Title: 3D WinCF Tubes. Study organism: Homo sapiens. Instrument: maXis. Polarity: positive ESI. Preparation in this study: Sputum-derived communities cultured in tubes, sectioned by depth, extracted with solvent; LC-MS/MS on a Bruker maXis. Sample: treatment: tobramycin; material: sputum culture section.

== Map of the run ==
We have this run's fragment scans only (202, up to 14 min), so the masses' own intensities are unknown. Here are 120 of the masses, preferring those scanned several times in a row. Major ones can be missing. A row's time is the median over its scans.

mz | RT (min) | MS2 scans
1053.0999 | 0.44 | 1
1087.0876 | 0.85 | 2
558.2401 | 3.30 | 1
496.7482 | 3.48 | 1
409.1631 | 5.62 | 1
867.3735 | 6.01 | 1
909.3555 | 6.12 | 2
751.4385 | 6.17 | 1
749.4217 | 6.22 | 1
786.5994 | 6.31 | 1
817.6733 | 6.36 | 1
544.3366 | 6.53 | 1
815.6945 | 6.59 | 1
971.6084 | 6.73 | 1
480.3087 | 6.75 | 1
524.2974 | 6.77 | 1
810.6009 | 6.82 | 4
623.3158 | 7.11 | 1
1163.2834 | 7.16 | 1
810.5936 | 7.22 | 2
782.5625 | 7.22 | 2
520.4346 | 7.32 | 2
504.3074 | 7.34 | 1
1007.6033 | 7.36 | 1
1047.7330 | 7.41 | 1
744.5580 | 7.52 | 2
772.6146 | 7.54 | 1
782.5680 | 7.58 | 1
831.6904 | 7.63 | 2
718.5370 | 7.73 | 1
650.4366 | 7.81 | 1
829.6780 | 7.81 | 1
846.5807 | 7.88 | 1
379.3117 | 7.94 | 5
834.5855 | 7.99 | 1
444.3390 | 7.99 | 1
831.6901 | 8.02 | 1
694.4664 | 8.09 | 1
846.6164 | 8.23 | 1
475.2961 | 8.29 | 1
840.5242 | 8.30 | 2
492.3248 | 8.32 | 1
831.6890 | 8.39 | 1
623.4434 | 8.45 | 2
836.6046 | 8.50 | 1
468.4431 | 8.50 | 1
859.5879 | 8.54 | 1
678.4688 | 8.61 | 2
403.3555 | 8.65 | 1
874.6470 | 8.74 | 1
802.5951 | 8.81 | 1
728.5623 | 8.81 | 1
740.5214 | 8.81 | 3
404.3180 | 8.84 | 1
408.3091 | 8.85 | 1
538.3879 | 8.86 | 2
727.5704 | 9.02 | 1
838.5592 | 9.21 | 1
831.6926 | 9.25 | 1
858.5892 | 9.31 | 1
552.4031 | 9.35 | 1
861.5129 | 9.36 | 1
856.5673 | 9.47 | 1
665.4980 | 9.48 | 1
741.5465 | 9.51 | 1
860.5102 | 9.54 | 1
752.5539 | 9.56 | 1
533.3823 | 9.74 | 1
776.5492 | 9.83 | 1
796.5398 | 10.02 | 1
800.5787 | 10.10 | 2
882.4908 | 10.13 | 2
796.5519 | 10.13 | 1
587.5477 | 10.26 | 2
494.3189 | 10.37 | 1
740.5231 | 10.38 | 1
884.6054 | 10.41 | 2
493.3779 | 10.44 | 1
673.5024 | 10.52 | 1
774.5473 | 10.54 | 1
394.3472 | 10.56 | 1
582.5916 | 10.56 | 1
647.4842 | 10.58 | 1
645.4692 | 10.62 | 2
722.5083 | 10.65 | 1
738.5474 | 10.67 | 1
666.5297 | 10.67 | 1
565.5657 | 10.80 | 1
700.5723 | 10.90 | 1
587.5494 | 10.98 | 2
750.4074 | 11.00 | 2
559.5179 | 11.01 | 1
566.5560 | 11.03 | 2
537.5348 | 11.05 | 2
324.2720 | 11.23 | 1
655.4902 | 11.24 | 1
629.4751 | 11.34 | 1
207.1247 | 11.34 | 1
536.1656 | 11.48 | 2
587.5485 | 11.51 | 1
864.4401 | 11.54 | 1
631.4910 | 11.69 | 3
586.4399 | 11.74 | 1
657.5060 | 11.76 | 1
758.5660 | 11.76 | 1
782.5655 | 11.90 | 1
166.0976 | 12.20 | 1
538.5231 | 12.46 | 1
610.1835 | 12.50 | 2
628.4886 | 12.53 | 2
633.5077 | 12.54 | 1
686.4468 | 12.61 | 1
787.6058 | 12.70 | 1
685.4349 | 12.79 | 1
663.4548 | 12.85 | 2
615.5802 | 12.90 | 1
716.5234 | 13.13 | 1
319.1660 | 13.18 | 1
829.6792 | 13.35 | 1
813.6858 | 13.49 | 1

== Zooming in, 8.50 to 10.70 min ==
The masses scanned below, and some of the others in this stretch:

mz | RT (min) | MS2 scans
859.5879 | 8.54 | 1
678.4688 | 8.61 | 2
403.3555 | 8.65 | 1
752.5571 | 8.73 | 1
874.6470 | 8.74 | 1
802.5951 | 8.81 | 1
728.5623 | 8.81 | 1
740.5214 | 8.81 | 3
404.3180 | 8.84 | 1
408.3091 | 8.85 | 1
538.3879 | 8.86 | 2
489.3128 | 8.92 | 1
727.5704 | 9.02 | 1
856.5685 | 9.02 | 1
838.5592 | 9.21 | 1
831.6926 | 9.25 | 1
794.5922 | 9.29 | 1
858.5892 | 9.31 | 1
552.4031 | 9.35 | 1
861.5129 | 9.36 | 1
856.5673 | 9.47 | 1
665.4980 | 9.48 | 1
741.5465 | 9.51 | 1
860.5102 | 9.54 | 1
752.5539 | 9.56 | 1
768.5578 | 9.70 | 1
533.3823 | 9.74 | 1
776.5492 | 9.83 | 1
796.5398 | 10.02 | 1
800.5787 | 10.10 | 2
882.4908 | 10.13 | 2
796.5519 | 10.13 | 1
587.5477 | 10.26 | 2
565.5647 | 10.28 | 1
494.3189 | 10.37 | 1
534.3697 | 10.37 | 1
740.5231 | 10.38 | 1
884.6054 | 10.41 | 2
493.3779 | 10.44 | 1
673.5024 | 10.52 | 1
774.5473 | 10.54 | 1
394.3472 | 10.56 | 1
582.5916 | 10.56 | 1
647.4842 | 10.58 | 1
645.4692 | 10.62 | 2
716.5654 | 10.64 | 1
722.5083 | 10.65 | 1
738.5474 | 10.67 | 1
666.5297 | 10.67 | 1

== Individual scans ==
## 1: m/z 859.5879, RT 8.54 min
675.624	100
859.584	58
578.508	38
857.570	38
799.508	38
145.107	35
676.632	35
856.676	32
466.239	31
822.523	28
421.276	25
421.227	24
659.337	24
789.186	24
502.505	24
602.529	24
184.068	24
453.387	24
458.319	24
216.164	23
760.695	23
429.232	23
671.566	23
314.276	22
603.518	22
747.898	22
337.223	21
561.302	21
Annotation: Ion formula probably C47H85N2NaO8P+. This ion alone may not settle the call.

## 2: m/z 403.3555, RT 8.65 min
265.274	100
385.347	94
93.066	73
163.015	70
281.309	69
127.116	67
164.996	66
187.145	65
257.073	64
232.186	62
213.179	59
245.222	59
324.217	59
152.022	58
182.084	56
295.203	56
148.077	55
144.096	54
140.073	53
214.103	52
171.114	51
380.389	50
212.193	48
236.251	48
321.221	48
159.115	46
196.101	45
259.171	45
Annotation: Ion formula probably C27H47O2+. Some main peaks are unassigned, so the spectrum may be mixed.

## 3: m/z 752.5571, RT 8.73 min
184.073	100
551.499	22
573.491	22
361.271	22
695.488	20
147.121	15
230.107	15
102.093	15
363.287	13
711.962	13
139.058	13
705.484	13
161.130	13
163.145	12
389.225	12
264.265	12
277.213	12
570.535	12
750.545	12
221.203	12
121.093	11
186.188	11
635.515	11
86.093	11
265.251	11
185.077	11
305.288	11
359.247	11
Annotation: Ion formula probably C43H79NO7P+.
Annotated peaks: 265.251: C18H33O+; 277.213: C18H29O2+; 361.271: C23H37O3+; 363.287: C23H39O3+; 551.499: C35H67O4+; 635.515: C39H72O4P+

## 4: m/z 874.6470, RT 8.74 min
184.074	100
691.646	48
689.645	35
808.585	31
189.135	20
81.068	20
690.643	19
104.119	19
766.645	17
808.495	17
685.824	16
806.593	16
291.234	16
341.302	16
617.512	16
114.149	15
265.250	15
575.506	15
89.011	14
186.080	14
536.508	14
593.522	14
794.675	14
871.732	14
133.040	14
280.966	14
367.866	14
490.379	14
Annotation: A weak lead: PS 42:1, C48H92NO10P, [M+H]+. A better scan would help confirm this. Estimated probability 0.65.
Annotated peaks: 265.250: C18H33O+; 341.302: C21H41O3+; 575.506: C37H67O4+; 593.522: C34H74O5P+; 617.512: C39H69O5+; 689.645: C45H85O4+; 766.645: C46H89NO5P+; 806.593: C43H85NO10P+; 808.585: C46H83NO8P+

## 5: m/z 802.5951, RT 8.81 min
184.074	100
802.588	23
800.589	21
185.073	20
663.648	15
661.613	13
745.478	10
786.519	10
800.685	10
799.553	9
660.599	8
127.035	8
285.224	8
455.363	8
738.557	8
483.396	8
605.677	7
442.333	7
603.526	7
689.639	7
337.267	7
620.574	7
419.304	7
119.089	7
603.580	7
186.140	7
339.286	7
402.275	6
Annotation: A weak lead: PC 36:2;O, C44H84NO9P, [M+H]+. Estimated probability 0.69.
Annotated peaks: 339.286: C21H39O3+; 455.363: C27H52O3P+; 483.396: C29H56O3P+; 603.580: C37H80O3P+; 661.613: C43H81O4+; 738.557: C39H81NO9P+; 802.588: C44H85NO9P+ precursor

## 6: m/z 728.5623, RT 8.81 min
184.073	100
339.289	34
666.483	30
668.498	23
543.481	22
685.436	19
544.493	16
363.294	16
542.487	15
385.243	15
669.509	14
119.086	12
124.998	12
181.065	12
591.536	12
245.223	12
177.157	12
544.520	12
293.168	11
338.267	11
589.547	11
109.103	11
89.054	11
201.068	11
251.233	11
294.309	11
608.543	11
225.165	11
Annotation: Ion formula probably C41H79NO7P+. A better scan would help confirm this. Estimated probability 0.62.
Annotated peaks: 119.086: C9H11+; 181.065: C13H9O+; 225.165: C17H21+; 338.267: C20H36NO3+; 339.289: C21H39O3+; 591.536: C38H71O4+; 666.483: C38H69NO6P+; 668.498: C38H71NO6P+

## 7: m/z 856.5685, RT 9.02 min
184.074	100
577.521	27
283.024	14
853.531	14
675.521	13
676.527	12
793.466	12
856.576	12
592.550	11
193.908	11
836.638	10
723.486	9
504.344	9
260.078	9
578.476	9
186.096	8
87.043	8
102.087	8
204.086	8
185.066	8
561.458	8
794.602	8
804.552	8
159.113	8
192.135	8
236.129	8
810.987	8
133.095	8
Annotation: Ion formula probably C46H83NO11P+. Estimated probability 0.74.
Annotated peaks: 87.043: C4H7O2+; 185.066: C5H13O7+; 204.086: C8H14NO5+; 236.129: C13H18NO3+; 260.078: C10H14NO7+; 504.344: C26H51NO6P+; 578.476: C35H64NO5+; 723.486: C44H67O8+; 856.576: C46H83NO11P+ precursor

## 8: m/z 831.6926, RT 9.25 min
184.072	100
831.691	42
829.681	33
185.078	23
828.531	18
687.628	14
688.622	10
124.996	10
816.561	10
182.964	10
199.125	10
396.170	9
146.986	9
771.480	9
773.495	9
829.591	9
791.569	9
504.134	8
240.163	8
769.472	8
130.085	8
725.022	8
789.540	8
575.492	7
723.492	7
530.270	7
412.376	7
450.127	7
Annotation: Ion formula probably C47H96N2O7P+. Estimated probability 0.75.
Annotated peaks: 130.085: C6H12NO2+; 412.376: C25H50NO3+; 575.492: C32H68N2O4P+; 688.622: C44H82NO4+; 831.691: C47H96N2O7P+ precursor

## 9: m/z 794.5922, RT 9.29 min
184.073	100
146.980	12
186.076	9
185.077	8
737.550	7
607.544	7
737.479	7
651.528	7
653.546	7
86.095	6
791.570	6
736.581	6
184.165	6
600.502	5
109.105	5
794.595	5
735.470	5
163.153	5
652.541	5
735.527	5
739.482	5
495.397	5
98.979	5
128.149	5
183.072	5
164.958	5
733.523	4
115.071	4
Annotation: Probably PC 34:0;O2, C42H84NO10P, as [M+H]+. Estimated probability 0.75.
Annotated peaks: 86.095: C5H12N+; 164.958: C3H2O6P+; 607.544: C35H76O5P+; 651.528: C36H76O7P+; 652.541: C39H75NO4P+; 653.546: C36H78O7P+; 736.581: C40H83NO8P+; 794.595: C42H85NO10P+ precursor

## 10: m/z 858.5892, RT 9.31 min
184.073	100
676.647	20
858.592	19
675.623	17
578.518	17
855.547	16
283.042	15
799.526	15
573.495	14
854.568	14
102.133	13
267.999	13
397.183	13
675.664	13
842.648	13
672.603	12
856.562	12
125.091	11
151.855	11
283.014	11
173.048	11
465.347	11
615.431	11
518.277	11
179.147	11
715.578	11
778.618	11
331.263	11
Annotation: Ion formula probably C46H85NO11P+. A better scan would help confirm this.

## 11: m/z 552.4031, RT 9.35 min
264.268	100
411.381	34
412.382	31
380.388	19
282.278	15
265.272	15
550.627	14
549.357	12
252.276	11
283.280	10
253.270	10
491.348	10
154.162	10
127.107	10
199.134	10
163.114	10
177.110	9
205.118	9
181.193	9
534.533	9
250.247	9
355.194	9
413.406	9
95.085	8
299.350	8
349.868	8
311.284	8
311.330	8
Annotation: LPE 23:0, C28H58NO7P, [M+H]+; lysophosphatidylethanolamine by its class-specific fragments. Branching and the place of the chain on the backbone are not determined.
Annotated peaks: 95.085: C7H11+; 181.193: C13H25+; 199.134: C11H19O3+; 264.268: C18H34N+; 282.278: C18H36NO+; 311.330: C21H43O+; 380.388: C25H50NO+; 411.381: C26H51O3+; 491.348: C26H52O6P+

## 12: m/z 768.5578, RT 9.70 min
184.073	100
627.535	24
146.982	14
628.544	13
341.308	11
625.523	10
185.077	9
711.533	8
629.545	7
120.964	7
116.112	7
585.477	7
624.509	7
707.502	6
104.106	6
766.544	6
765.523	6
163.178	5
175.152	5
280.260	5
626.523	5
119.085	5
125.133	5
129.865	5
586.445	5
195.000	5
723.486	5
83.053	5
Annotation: Ion formula probably C43H79NO8P+. Estimated probability 0.82. Likely class: Glycerophospholipids.
Annotated peaks: 104.106: C5H14NO+; 119.085: C9H11+; 125.133: C9H17+; 280.260: C18H34NO+; 624.509: C37H71NO4P+; 626.523: C37H73NO4P+; 627.535: C41H71O4+; 707.502: C41H72O7P+; 711.533: C41H76O7P+

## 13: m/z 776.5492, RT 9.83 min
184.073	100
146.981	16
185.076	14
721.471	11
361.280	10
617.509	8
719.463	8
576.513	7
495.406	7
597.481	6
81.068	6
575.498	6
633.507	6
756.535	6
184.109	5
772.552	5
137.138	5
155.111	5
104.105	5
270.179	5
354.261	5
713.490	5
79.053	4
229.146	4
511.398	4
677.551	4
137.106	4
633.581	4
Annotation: Ion formula probably C41H79NO10P+. A better scan would help confirm this. Estimated probability 0.73.
Annotated peaks: 79.053: C6H7+; 184.109: C6H19NO3P+; 354.261: C20H36NO4+; 495.406: C30H55O5+; 511.398: C30H55O6+; 617.509: C39H69O5+; 633.507: C39H69O6+

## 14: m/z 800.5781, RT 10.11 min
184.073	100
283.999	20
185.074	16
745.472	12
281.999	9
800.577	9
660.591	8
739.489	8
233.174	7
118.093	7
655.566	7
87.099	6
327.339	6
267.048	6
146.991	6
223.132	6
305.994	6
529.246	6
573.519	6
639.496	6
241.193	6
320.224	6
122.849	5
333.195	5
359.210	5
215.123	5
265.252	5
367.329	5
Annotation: A weak lead: PC 36:3;O, C44H82NO9P, [M+H]+. Estimated probability 0.65.
Annotated peaks: 146.991: C4H3O6+; 223.132: C13H19O3+; 233.174: C12H25O4+; 241.193: C18H25+; 265.252: C18H33O+; 281.999: C7H9NO9P+; 573.519: C38H69O3+; 655.566: C43H75O4+; 660.591: C42H78NO4+; 800.577: C44H83NO9P+ precursor

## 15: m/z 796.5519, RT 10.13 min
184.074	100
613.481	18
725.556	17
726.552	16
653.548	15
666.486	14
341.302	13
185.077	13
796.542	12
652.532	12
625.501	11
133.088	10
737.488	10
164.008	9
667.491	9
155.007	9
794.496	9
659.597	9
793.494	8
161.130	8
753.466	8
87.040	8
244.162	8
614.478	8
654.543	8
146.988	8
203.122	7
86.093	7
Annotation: Ion formula probably C44H79NO9P+. Estimated probability 0.58.
Annotated peaks: 341.302: C21H41O3+; 653.548: C43H73O4+; 659.597: C43H79O4+; 796.542: C44H79NO9P+ precursor

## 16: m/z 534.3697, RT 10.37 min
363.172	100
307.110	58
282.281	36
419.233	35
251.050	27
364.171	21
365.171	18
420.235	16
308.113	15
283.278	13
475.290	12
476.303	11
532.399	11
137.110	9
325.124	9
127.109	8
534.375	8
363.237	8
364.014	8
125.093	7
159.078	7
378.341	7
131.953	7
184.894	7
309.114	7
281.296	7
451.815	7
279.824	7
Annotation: Ion formula probably C31H53NO4P+. This ion alone may not settle the call. Estimated probability 0.83.
Annotated peaks: 307.110: C16H20O4P+; 363.172: C20H28O4P+; 419.233: C24H36O4P+; 534.375: C31H53NO4P+ precursor

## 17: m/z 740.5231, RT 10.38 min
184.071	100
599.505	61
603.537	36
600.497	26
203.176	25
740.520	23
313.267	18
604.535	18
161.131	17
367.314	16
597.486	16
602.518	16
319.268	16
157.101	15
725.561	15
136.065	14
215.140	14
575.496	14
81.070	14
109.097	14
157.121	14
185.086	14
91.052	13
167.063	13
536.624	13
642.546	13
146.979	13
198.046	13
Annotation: Ion formula probably C41H75NO8P+. Estimated probability 0.86.
Annotated peaks: 81.070: C6H9+; 157.101: C12H13+; 157.121: C9H17O2+; 161.131: C12H17+; 599.505: C39H67O4+; 600.497: C38H66NO4+; 603.537: C39H71O4+; 642.546: C41H72NO4+; 740.520: C41H75NO8P+ precursor

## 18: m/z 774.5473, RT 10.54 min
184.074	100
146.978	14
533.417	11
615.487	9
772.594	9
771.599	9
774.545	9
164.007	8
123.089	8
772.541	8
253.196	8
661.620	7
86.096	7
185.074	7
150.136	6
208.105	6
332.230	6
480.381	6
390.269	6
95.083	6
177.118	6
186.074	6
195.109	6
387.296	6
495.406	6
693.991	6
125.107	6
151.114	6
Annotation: Ion formula probably C45H77NO7P+.
Annotated peaks: 86.096: C5H12N+; 186.074: C8H12NO4+; 253.196: C19H25+; 615.487: C39H68O3P+; 774.545: C45H77NO7P+ precursor

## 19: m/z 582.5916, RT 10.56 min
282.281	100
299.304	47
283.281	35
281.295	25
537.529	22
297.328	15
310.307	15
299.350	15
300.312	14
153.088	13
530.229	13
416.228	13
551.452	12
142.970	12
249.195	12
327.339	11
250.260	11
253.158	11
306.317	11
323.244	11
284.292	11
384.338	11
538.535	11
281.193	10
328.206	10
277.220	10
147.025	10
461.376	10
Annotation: Ion formula C36H76N3O2+; adduct and structure open. This ion alone may not settle the call.

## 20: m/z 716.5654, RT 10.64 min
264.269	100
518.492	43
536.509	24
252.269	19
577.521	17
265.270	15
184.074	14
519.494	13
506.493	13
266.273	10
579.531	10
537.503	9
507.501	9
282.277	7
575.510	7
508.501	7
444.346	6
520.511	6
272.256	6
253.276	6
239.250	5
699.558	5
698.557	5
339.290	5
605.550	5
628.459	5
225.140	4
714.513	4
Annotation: C40H78NO9+; most likely C40H77NO9 as [M+H]+. No structure assigned. Estimated probability 0.95.
Annotated peaks: 252.269: C17H34N+; 264.269: C18H34N+; 272.256: C16H34NO2+; 282.277: C18H36NO+; 506.493: C33H64NO2+; 518.492: C34H64NO2+; 520.511: C34H66NO2+; 537.503: C38H65O+; 577.521: C37H69O4+; 579.531: C37H71O4+; 605.550: C39H73O4+; 698.557: C40H76NO8+

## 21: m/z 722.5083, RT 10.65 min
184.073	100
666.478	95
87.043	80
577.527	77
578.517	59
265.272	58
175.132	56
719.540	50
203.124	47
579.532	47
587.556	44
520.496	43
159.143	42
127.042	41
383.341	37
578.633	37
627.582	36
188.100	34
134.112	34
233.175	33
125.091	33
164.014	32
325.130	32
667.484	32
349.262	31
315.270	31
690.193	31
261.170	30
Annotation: Precursor ion composition C41H73NO7P+; no structure assigned.
Annotated peaks: 87.043: C4H7O2+; 175.132: C9H19O3+; 233.175: C12H25O4+; 579.532: C37H71O4+; 666.478: C38H69NO6P+

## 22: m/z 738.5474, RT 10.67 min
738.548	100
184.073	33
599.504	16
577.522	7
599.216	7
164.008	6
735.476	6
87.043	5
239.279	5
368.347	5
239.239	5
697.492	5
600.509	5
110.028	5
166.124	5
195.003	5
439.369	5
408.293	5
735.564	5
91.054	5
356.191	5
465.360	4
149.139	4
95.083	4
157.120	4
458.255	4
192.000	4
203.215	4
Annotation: Appears at about the same time as scan 20, and together they fit one molecule, C40H77NO9, as [M+H]+ there and [M+Na]+ here. From this scan alone: By mass alone: 149.139 C5H17N4O+, 91.054 C7H7+, 87.043 C4H7O2+.

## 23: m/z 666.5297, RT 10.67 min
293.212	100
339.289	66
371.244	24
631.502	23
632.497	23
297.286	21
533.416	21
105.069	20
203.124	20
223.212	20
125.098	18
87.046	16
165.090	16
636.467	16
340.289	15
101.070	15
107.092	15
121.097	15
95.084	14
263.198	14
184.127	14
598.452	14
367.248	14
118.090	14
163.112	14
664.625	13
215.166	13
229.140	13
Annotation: By mass alone: 101.070 C4H9N2O+.

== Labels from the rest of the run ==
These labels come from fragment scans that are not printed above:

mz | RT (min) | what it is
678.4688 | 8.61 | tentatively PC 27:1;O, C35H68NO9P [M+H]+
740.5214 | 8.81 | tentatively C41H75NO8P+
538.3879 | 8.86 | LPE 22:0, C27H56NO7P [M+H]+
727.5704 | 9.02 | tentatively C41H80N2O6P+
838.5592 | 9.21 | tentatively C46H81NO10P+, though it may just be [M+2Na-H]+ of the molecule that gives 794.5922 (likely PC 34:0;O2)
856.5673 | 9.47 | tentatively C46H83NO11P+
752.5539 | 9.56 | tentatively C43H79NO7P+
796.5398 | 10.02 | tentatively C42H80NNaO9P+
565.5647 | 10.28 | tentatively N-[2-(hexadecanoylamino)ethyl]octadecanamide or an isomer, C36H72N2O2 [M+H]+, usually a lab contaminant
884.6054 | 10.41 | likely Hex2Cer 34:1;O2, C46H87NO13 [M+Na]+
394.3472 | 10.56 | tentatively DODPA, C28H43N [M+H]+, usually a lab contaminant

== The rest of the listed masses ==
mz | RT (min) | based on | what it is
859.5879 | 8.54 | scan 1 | tentatively C47H85N2NaO8P+
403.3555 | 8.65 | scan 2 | tentatively C27H47O2+ (the spectrum may be mixed)
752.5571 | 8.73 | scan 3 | tentatively C43H79NO7P+
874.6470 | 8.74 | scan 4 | tentatively PS 42:1, C48H92NO10P [M+H]+
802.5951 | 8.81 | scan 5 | tentatively PC 36:2;O, C44H84NO9P [M+H]+
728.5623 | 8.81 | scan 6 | tentatively C41H79NO7P+
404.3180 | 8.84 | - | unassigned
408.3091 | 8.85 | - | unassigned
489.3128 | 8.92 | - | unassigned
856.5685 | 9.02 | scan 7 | tentatively C46H83NO11P+
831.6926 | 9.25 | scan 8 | tentatively C47H96N2O7P+
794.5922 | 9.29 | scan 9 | likely PC 34:0;O2, C42H84NO10P [M+H]+
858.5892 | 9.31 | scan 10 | tentatively C46H85NO11P+
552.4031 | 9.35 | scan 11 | LPE 23:0, C28H58NO7P [M+H]+
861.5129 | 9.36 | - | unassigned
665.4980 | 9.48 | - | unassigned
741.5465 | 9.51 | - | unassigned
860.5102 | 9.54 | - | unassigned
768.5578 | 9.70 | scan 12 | tentatively C43H79NO8P+
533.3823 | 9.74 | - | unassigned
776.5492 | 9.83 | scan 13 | tentatively C41H79NO10P+
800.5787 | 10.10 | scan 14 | tentatively PC 36:3;O, C44H82NO9P [M+H]+
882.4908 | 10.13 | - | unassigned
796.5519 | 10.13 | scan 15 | tentatively C44H79NO9P+
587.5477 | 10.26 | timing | probably [M+Na]+ of the molecule that gives 565.5647 (tentatively N-[2-(hexadecanoylamino)ethyl]octadecanamide or an isomer), usually a lab contaminant
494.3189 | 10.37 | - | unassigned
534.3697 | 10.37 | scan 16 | tentatively C31H53NO4P+
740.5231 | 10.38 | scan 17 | tentatively C41H75NO8P+
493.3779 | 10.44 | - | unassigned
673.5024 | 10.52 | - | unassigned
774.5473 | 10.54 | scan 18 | tentatively C45H77NO7P+
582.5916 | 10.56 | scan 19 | probably C36H76N3O2+
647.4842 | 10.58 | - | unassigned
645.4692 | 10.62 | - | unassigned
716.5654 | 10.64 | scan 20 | probably C40H77NO9 [M+H]+
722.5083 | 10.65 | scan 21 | C41H73NO7P+
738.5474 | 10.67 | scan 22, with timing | probably [M+Na]+ of the molecule that gives 716.5654 (C40H77NO9)
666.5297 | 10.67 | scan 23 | unassigned

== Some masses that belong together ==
- At 10.28 min, 2 masses probably come from one molecule, tentatively N-[2-(hexadecanoylamino)ethyl]octadecanamide or an isomer (C36H72N2O2), usually a lab contaminant: 565.5647 [M+H]+ and 587.5477 [M+Na]+.
- At 10.64 min, 2 masses probably come from one molecule, C40H77NO9: 716.5654 [M+H]+ and 738.5474 [M+Na]+.